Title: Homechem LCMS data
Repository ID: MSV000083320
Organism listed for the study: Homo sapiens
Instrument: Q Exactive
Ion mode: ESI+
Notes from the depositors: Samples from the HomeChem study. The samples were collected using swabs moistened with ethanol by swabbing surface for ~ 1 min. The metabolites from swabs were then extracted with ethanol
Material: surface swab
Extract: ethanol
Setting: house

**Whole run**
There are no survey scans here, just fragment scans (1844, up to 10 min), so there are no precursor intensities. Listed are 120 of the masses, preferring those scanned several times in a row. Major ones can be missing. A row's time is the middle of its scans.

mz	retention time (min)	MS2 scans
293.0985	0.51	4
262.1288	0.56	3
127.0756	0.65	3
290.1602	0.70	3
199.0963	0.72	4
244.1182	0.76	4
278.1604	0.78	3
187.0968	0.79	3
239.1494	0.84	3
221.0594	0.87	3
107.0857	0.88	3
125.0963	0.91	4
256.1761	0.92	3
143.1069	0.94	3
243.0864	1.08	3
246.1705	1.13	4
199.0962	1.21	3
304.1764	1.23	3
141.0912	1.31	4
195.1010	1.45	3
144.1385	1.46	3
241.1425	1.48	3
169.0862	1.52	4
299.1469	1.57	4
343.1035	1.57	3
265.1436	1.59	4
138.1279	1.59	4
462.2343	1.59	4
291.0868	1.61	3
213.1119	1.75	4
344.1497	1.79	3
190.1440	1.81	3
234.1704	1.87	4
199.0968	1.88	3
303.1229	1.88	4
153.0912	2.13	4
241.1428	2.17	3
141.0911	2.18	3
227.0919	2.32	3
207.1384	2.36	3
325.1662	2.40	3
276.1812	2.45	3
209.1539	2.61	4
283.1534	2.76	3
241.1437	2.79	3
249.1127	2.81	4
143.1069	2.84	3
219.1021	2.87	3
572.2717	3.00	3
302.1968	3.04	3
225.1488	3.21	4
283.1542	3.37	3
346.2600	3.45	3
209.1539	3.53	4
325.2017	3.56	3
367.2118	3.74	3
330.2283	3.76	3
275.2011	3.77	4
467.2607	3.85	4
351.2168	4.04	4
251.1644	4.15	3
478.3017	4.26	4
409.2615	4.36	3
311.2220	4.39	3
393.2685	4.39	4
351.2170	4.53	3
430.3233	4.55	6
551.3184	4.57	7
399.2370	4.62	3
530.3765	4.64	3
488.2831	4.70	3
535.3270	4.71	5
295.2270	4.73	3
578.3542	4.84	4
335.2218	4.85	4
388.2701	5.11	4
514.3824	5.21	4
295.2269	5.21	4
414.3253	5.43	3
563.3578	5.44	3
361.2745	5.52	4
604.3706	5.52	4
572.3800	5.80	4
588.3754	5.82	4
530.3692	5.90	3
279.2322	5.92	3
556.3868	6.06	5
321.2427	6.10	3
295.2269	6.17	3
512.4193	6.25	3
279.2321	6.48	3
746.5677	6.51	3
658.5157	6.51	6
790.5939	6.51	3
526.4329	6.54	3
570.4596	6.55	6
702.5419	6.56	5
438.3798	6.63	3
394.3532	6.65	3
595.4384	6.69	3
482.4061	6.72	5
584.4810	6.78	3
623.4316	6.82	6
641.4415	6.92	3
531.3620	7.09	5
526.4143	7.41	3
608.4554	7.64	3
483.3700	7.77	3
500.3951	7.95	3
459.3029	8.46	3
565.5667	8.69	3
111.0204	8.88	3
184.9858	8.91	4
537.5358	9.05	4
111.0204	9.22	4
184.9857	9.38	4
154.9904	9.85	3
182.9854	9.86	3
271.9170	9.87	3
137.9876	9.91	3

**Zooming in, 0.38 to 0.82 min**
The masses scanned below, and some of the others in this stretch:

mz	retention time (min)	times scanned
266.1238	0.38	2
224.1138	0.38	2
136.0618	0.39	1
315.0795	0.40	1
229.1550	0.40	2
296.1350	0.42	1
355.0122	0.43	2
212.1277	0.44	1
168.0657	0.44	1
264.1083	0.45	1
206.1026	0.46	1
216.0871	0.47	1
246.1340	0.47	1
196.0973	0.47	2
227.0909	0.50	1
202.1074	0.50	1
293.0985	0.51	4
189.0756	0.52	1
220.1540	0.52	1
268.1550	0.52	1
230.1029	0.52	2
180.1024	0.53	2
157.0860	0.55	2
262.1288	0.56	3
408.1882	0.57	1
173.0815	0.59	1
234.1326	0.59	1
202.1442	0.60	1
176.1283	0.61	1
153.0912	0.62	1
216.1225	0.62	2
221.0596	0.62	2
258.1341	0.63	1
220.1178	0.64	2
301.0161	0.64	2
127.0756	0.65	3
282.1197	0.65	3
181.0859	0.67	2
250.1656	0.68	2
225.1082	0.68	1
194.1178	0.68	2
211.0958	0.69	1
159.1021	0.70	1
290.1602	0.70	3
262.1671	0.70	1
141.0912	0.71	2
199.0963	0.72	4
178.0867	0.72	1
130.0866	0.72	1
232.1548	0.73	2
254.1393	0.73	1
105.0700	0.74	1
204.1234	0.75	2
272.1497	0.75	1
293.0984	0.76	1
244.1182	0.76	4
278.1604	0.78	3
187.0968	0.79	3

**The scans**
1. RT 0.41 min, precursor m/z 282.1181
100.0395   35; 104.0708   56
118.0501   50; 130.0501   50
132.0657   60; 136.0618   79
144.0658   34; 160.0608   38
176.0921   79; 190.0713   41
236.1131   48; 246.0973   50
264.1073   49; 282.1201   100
Ion C10H20NO8+, likely [M+H]+ of C10H19NO8; structure open.
Assigned peaks: m/z 282.1201 C10H20NO8+ precursor; m/z 264.1073 C10H18NO7+; m/z 246.0973 C10H16NO6+; m/z 236.1131 C9H18NO6+; m/z 190.0713 C7H12NO5+; m/z 176.0921 C7H14NO4+; m/z 160.0608 C6H10NO4+; m/z 144.0658 C6H10NO3+; m/z 132.0657 C5H10NO3+; m/z 130.0501 C5H8NO3+; m/z 118.0501 C4H8NO3+; m/z 104.0708 C4H10NO2+; m/z 100.0395 C4H6NO2+
Ranked candidates for C10H19NO8 [M+H]+: 2-[bis(2,3-dihydroxypropyl)amino]butanedioic acid, O=C(O)CC(C(=O)O)N(CC(O)CO)CC(O)CO, p=0.21; CC(=O)OCC(NCC(O)C(O)C(O)CO)C(=O)O, p=0.03; O=C(O)CC(O)CC(NCC(O)C(O)CO)C(=O)O (in silico), p=0.03; something else, p=0.73

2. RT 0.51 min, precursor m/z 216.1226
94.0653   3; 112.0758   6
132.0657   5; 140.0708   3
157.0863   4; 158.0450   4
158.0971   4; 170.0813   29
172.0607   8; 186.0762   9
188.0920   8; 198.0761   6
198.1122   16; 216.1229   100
Composition C10H18NO4+; not identified further.
Assigned peaks: m/z 216.1229 C10H18NO4+ precursor; m/z 198.1122 C10H16NO3+; m/z 188.0920 C8H14NO4+; m/z 186.0762 C8H12NO4+; m/z 172.0607 C7H10NO4+; m/z 170.0813 C8H12NO3+; m/z 158.0450 C6H8NO4+; m/z 157.0863 C8H13O3+; m/z 140.0708 C7H10NO2+; m/z 132.0657 C5H10NO3+; m/z 112.0758 C6H10NO+; m/z 94.0653 C6H8N+

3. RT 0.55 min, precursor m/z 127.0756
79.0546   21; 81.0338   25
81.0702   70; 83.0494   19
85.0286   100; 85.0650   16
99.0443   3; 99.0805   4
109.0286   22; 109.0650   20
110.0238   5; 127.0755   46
Composition C7H11O2+; not identified further.
Assigned peaks: m/z 127.0755 C7H11O2+ precursor; m/z 109.0650 C7H9O+; m/z 99.0805 C6H11O+; m/z 85.0650 C5H9O+; m/z 85.0286 C4H5O2+; m/z 83.0494 C5H7O+; m/z 81.0702 C6H9+; m/z 81.0338 C5H5O+; m/z 79.0546 C6H7+

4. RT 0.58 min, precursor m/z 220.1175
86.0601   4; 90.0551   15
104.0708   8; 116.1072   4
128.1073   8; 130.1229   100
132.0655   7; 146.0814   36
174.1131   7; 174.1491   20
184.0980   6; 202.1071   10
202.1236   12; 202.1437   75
[M+H]+ of C9H17NO5; best candidate, uncertain: pantothenic acid, CC(C)(CO)C(O)C(=O)NCCC(=O)O.
Assigned peaks: m/z 202.1071 C9H16NO4+; m/z 184.0980 C9H14NO3+; m/z 174.1131 C8H16NO3+; m/z 146.0814 C6H12NO3+; m/z 132.0655 C5H10NO3+; m/z 130.1229 C7H16NO+; m/z 128.1073 C7H14NO+; m/z 116.1072 C6H14NO+; m/z 104.0708 C4H10NO2+; m/z 90.0551 C3H8NO2+; m/z 86.0601 C4H8NO+
Ranked candidates for C9H17NO5 [M+H]+: pantothenic acid, CC(C)(CO)C(O)C(=O)NCCC(=O)O, p=0.64; something else, p=0.36

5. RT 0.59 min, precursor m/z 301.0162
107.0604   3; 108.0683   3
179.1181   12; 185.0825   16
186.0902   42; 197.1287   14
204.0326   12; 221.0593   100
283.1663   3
Losses from the precursor: SO3 to 221.0593. Formula candidates: C10H10ClN4O3S+, score 0.30.

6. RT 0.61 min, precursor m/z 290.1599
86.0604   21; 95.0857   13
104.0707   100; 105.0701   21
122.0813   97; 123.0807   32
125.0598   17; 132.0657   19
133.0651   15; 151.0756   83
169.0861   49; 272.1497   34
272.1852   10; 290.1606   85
Ion C13H24NO6+, likely [M+H]+ of C13H23NO6; structure open.
Assigned peaks: m/z 290.1606 C13H24NO6+ precursor; m/z 272.1497 C13H22NO5+; m/z 169.0861 C9H13O3+; m/z 151.0756 C9H11O2+; m/z 133.0651 C9H9O+; m/z 132.0657 C5H10NO3+; m/z 125.0598 C7H9O2+; m/z 122.0813 C4H12NO3+; m/z 105.0701 C8H9+; m/z 104.0707 C4H10NO2+; m/z 95.0857 C7H11+; m/z 86.0604 C4H8NO+

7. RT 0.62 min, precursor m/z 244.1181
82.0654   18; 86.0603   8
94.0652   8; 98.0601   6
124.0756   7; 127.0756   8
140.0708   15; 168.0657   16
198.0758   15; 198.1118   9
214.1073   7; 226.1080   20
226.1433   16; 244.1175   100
Composition C11H18NO5+; not identified further.
Assigned peaks: m/z 244.1175 C11H18NO5+ precursor; m/z 226.1080 C11H16NO4+; m/z 214.1073 C10H16NO4+; m/z 198.1118 C10H16NO3+; m/z 198.0758 C9H12NO4+; m/z 168.0657 C8H10NO3+; m/z 140.0708 C7H10NO2+; m/z 127.0756 C7H11O2+; m/z 124.0756 C7H10NO+; m/z 98.0601 C5H8NO+; m/z 94.0652 C6H8N+; m/z 86.0603 C4H8NO+; m/z 82.0654 C5H8N+

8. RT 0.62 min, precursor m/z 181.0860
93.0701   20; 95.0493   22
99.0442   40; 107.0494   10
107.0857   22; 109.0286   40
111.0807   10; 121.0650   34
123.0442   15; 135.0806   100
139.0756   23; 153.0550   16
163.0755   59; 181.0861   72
Composition C10H13O3+; not identified further.
Assigned peaks: m/z 181.0861 C10H13O3+ precursor; m/z 163.0755 C10H11O2+; m/z 153.0550 C8H9O3+; m/z 139.0756 C8H11O2+; m/z 123.0442 C7H7O2+; m/z 121.0650 C8H9O+; m/z 111.0807 C7H11O+; m/z 109.0286 C6H5O2+; m/z 107.0857 C8H11+; m/z 107.0494 C7H7O+; m/z 99.0442 C5H7O2+; m/z 95.0493 C6H7O+; m/z 93.0701 C7H9+

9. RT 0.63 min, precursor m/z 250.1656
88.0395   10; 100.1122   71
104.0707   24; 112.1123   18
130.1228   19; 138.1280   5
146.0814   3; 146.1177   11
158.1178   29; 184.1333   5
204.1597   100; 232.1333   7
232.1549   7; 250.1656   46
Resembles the [M+H]+ spectrum of a known compound (CC(C)CC(NCC(O)C(O)CO)C(=O)O, m/z 236.1492); the precursor differs by +CH2. That gives C11H23NO5 ([M+H]+). Treat the relationship as a lead only.
Assigned peaks: m/z 250.1656 C11H24NO5+ precursor; m/z 232.1549 C11H22NO4+; m/z 204.1597 C10H22NO3+; m/z 158.1178 C8H16NO2+; m/z 146.1177 C7H16NO2+; m/z 112.1123 C7H14N+; m/z 104.0707 C4H10NO2+; m/z 100.1122 C6H14N+; m/z 88.0395 C3H6NO2+

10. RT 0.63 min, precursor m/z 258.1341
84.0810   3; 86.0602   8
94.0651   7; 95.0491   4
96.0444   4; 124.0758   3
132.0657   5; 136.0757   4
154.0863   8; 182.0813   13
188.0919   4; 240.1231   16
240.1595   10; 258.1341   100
Tentative composition C12H20NO5+. Another ion of the same compound would help confirm this.
Assigned peaks: m/z 258.1341 C12H20NO5+ precursor; m/z 240.1231 C12H18NO4+; m/z 188.0919 C8H14NO4+; m/z 182.0813 C9H12NO3+; m/z 154.0863 C8H12NO2+; m/z 136.0757 C8H10NO+; m/z 132.0657 C5H10NO3+; m/z 124.0758 C7H10NO+; m/z 96.0444 C5H6NO+; m/z 95.0491 C6H7O+; m/z 94.0651 C6H8N+; m/z 86.0602 C4H8NO+; m/z 84.0810 C5H10N+

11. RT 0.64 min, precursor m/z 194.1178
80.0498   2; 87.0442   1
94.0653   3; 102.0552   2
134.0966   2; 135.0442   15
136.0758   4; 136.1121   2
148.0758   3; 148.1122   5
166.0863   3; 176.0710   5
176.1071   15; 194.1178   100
Ion C11H16NO2+, likely [M+H]+ of C11H15NO2; structure open. A better scan would help confirm this.
Assigned peaks: m/z 194.1178 C11H16NO2+ precursor; m/z 176.1071 C11H14NO+; m/z 166.0863 C9H12NO2+; m/z 148.1122 C10H14N+; m/z 148.0758 C9H10NO+; m/z 136.1121 C9H14N+; m/z 136.0758 C8H10NO+; m/z 135.0442 C8H7O2+; m/z 134.0966 C9H12N+; m/z 102.0552 C4H8NO2+; m/z 94.0653 C6H8N+; m/z 87.0442 C4H7O2+; m/z 80.0498 C5H6N+

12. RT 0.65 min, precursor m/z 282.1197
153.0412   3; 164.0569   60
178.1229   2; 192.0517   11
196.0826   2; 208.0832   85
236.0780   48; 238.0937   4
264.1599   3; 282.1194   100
Ion C11H16N5O4+, likely [M+H]+ of C11H15N5O4; structure open. Class: Imidazopyrimidines.
Assigned peaks: m/z 282.1194 C11H16N5O4+ precursor; m/z 238.0937 C9H12N5O3+; m/z 236.0780 C9H10N5O3+; m/z 208.0832 C8H10N5O2+; m/z 192.0517 C7H6N5O2+; m/z 164.0569 C6H6N5O+

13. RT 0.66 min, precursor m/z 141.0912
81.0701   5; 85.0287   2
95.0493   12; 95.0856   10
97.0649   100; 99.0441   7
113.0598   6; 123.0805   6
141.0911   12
Composition C8H13O2+; not identified further.
Assigned peaks: m/z 141.0911 C8H13O2+ precursor; m/z 113.0598 C6H9O2+; m/z 99.0441 C5H7O2+; m/z 97.0649 C6H9O+; m/z 95.0856 C7H11+; m/z 95.0493 C6H7O+; m/z 81.0701 C6H9+

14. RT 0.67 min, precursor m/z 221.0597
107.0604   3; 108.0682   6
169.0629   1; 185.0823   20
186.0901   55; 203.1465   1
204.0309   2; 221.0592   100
Ion C10H10ClN4+, likely [M+H]+ of C10H9ClN4; structure open.
Assigned peaks: m/z 221.0592 C10H10ClN4+ precursor; m/z 186.0901 C10H10N4+•; m/z 185.0823 C10H9N4+; m/z 108.0682 C6H8N2+•; m/z 107.0604 C6H7N2+
Ranked candidates for C10H9ClN4 [M+H]+: 4-N-(6-chloropyridazin-3-yl)benzene-1,4-diamine, Nc1ccc(Nc2ccc(Cl)nn2)cc1, p=0.29; 4-N-(5-chloropyrimidin-2-yl)benzene-1,4-diamine, Nc1ccc(Nc2ncc(Cl)cn2)cc1, p=0.04; Nc1ccc(Nc2nccc(Cl)n2)cc1 (in silico), p=0.03; something else, p=0.64

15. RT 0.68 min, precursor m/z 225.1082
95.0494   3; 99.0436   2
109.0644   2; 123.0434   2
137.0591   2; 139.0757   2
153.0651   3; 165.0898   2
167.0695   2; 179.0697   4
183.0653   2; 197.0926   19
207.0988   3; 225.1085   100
Losses from the precursor: H2O to 207.0988.

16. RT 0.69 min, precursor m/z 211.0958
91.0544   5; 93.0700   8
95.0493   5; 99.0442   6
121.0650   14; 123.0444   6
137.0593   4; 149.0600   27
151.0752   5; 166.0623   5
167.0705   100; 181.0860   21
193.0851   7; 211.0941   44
Tentative composition C11H15O4+. A better scan would help confirm this.
Assigned peaks: m/z 181.0860 C10H13O3+; m/z 167.0705 C9H11O3+; m/z 151.0752 C9H11O2+; m/z 149.0600 C9H9O2+; m/z 137.0593 C8H9O2+; m/z 123.0444 C7H7O2+; m/z 121.0650 C8H9O+; m/z 99.0442 C5H7O2+; m/z 95.0493 C6H7O+; m/z 93.0700 C7H9+; m/z 91.0544 C7H7+

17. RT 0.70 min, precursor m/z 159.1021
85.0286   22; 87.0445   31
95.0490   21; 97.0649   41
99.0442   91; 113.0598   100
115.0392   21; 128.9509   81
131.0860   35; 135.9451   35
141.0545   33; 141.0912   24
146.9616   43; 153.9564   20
Ion C8H15O3+, likely [M+H]+ of C8H14O3; structure open.
Assigned peaks: m/z 141.0912 C8H13O2+; m/z 115.0392 C5H7O3+; m/z 113.0598 C6H9O2+; m/z 99.0442 C5H7O2+; m/z 97.0649 C6H9O+; m/z 95.0490 C6H7O+; m/z 87.0445 C4H7O2+; m/z 85.0286 C4H5O2+

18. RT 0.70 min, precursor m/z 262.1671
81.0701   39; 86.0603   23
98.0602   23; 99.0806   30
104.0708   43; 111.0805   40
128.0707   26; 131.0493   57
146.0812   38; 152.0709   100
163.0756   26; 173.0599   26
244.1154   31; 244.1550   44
By mass alone: 111.0805 C7H11O+, 104.0708 C4H10NO2+, 99.0806 C6H11O+, 98.0602 C5H8NO+, 86.0603 C4H8NO+, 81.0701 C6H9+.

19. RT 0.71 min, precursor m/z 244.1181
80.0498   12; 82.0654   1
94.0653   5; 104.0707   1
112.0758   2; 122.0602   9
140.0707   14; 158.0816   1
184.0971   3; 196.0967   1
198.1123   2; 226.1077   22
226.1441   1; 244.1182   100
Composition C11H18NO5+; not identified further.
Assigned peaks: m/z 244.1182 C11H18NO5+ precursor; m/z 226.1077 C11H16NO4+; m/z 198.1123 C10H16NO3+; m/z 184.0971 C9H14NO3+; m/z 140.0707 C7H10NO2+; m/z 122.0602 C7H8NO+; m/z 112.0758 C6H10NO+; m/z 94.0653 C6H8N+; m/z 80.0498 C5H6N+

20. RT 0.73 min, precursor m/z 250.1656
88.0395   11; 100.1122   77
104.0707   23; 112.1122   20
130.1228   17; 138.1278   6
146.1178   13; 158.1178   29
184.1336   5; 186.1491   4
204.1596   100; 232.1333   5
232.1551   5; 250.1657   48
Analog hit: a known compound | CC(C)CC(NCC(O)C(O)CO)C(=O)O | [M+H]+ | delta +14.0157 | +CH2. So [M+H]+ of C11H23NO5. The link is tentative.
Assigned peaks: m/z 250.1657 C11H24NO5+ precursor; m/z 232.1551 C11H22NO4+; m/z 204.1596 C10H22NO3+; m/z 186.1491 C10H20NO2+; m/z 158.1178 C8H16NO2+; m/z 146.1178 C7H16NO2+; m/z 112.1122 C7H14N+; m/z 104.0707 C4H10NO2+; m/z 100.1122 C6H14N+; m/z 88.0395 C3H6NO2+

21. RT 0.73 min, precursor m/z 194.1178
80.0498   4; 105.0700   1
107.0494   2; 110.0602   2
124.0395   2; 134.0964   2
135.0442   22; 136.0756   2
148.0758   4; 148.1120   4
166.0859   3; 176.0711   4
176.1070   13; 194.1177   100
Ion C11H16NO2+, likely [M+H]+ of C11H15NO2; structure open.
Assigned peaks: m/z 194.1177 C11H16NO2+ precursor; m/z 176.1070 C11H14NO+; m/z 166.0859 C9H12NO2+; m/z 148.1120 C10H14N+; m/z 148.0758 C9H10NO+; m/z 136.0756 C8H10NO+; m/z 135.0442 C8H7O2+; m/z 134.0964 C9H12N+; m/z 124.0395 C6H6NO2+; m/z 110.0602 C6H8NO+; m/z 107.0494 C7H7O+; m/z 105.0700 C8H9+; m/z 80.0498 C5H6N+
Ranked candidates for C11H15NO2 [M+H]+: 2-phenyl-2-(propylamino)acetic acid, CCCNC(C(=O)O)c1ccccc1, p=0.13; 2-phenyl-2-(trimethylazaniumyl)acetate, C[N+](C)(C)C(C(=O)[O-])c1ccccc1, p=0.07; something else, p=0.80

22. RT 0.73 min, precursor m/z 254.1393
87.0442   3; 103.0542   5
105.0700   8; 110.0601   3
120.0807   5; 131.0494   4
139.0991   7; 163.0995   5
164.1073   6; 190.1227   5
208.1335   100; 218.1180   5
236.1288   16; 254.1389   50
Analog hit: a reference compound | O=C(O)C(Cc1ccccc1)NCC(O)C(O)CO | [M+H]+ | delta -15.9949 | -O. Formula C13H19NO4, [M+H]+. Treat the relationship as a lead only.
Assigned peaks: m/z 254.1389 C13H20NO4+ precursor; m/z 236.1288 C13H18NO3+; m/z 218.1180 C13H16NO2+; m/z 208.1335 C12H18NO2+; m/z 190.1227 C12H16NO+; m/z 131.0494 C9H7O+; m/z 120.0807 C8H10N+; m/z 105.0700 C8H9+; m/z 103.0542 C8H7+; m/z 87.0442 C4H7O2+

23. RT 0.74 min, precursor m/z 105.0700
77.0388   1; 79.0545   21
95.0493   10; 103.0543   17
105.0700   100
Composition C8H9+; not identified further.

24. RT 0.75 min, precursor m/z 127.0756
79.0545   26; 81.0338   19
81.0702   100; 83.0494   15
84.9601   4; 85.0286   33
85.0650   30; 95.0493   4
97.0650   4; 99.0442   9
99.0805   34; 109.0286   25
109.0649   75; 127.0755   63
Composition C7H11O2+; not identified further.
Assigned peaks: m/z 127.0755 C7H11O2+ precursor; m/z 109.0649 C7H9O+; m/z 99.0805 C6H11O+; m/z 99.0442 C5H7O2+; m/z 85.0650 C5H9O+; m/z 85.0286 C4H5O2+; m/z 83.0494 C5H7O+; m/z 81.0702 C6H9+; m/z 81.0338 C5H5O+; m/z 79.0545 C6H7+

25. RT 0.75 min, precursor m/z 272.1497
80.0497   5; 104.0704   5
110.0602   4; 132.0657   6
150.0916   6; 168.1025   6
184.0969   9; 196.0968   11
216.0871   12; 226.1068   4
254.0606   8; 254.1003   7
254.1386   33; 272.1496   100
Composition C13H22NO5+; not identified further.
Assigned peaks: m/z 272.1496 C13H22NO5+ precursor; m/z 254.1386 C13H20NO4+; m/z 226.1068 C11H16NO4+; m/z 216.0871 C9H14NO5+; m/z 196.0968 C10H14NO3+; m/z 184.0969 C9H14NO3+; m/z 168.1025 C9H14NO2+; m/z 150.0916 C9H12NO+; m/z 132.0657 C5H10NO3+; m/z 110.0602 C6H8NO+; m/z 104.0704 C4H10NO2+; m/z 80.0497 C5H6N+

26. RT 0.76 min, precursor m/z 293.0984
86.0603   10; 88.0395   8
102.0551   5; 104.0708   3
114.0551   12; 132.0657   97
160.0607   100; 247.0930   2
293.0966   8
EDTA, C10H16N2O8, [M+H]+, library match (level 2). SMILES O=C(O)CN(CCN(CC(=O)O)CC(=O)O)CC(=O)O. Class: Organic acids and derivatives / Carboxylic acids and derivatives.
Assigned peaks: m/z 293.0966 C10H17N2O8+ precursor; m/z 247.0930 C9H15N2O6+; m/z 160.0607 C6H10NO4+; m/z 132.0657 C5H10NO3+; m/z 114.0551 C5H8NO2+; m/z 104.0708 C4H10NO2+; m/z 102.0551 C4H8NO2+; m/z 88.0395 C3H6NO2+; m/z 86.0603 C4H8NO+

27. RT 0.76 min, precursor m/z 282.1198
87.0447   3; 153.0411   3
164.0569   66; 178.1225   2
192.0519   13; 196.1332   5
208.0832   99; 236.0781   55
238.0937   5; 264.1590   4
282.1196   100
Ion C11H16N5O4+, likely [M+H]+ of C11H15N5O4; structure open. Class: Imidazopyrimidines.
Assigned peaks: m/z 282.1196 C11H16N5O4+ precursor; m/z 238.0937 C9H12N5O3+; m/z 236.0781 C9H10N5O3+; m/z 208.0832 C8H10N5O2+; m/z 192.0519 C7H6N5O2+; m/z 164.0569 C6H6N5O+

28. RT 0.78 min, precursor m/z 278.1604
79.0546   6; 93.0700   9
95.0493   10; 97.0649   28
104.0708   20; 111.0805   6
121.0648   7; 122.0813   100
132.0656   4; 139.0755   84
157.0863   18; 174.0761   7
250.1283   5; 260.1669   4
Tentative composition C12H24NO6+. Another ion of the same compound would help confirm this.
Assigned peaks: m/z 250.1283 C10H20NO6+; m/z 174.0761 C7H12NO4+; m/z 157.0863 C8H13O3+; m/z 139.0755 C8H11O2+; m/z 121.0648 C8H9O+; m/z 111.0805 C7H11O+; m/z 97.0649 C6H9O+; m/z 95.0493 C6H7O+; m/z 93.0700 C7H9+; m/z 79.0546 C6H7+

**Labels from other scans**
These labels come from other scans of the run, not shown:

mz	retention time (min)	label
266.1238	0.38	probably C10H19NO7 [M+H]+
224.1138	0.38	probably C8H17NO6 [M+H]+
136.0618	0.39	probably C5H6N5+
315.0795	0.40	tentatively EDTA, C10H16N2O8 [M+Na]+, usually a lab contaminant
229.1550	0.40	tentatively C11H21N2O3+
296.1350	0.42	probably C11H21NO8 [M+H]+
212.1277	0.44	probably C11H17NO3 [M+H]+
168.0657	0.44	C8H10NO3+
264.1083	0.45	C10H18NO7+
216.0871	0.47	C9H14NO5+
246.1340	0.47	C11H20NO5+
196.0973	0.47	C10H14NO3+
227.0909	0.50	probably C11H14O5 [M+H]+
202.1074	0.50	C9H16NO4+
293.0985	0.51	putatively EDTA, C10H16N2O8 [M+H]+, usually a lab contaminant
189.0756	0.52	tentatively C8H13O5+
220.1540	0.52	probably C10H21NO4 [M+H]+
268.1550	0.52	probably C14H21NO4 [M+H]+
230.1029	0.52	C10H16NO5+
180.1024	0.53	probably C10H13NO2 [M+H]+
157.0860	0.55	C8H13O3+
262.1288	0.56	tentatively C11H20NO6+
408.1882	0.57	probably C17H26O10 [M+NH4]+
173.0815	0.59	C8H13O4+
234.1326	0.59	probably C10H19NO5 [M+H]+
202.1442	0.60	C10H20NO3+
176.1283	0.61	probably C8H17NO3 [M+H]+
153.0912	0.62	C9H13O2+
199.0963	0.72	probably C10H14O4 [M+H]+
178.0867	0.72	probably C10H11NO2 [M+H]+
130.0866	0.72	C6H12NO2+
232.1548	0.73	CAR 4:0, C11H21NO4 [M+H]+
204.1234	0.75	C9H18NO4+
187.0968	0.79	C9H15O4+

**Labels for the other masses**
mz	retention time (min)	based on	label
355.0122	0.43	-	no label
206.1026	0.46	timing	probably [M+H-H2O]+ of the molecule that gives 224.1138 (C8H17NO6)
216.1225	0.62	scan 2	C10H18NO4+
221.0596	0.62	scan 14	probably C10H9ClN4 [M+H]+
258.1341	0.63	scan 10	tentatively C12H20NO5+
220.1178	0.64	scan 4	tentatively pantothenic acid, C9H17NO5 [M+H]+
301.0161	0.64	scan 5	no label
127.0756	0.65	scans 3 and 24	C7H11O2+
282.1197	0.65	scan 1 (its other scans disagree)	probably C10H19NO8 [M+H]+
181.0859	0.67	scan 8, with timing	probably [M+H-H2O]+ of the molecule that gives 199.0963 (C10H14O4)
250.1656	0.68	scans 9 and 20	probably C11H23NO5 [M+H]+
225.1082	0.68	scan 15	no label
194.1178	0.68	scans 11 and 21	probably C11H15NO2 [M+H]+
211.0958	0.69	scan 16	tentatively C11H15O4+
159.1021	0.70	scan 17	probably C8H14O3 [M+H]+
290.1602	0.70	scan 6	probably C13H23NO6 [M+H]+
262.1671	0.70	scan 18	no label
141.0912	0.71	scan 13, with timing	probably [M+H-H2O]+ of the molecule that gives 159.1021 (C8H14O3)
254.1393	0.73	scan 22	probably C13H19NO4 [M+H]+
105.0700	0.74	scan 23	probably C8H9+
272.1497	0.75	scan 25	C13H22NO5+
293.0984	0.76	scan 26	putatively EDTA, C10H16N2O8 [M+H]+, usually a lab contaminant
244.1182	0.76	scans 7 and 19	C11H18NO5+
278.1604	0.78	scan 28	tentatively C12H24NO6+

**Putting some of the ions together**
- At 0.38 min, 2 masses probably come from one molecule, C8H17NO6: 224.1138 [M+H]+ and 206.1026 [M+H-H2O]+.
- At 0.70 min, 2 masses probably come from one molecule, C8H14O3: 159.1021 [M+H]+ and 141.0912 [M+H-H2O]+.
- At 0.72 min, 2 masses probably come from one molecule, C10H14O4: 199.0963 [M+H]+ and 181.0859 [M+H-H2O]+.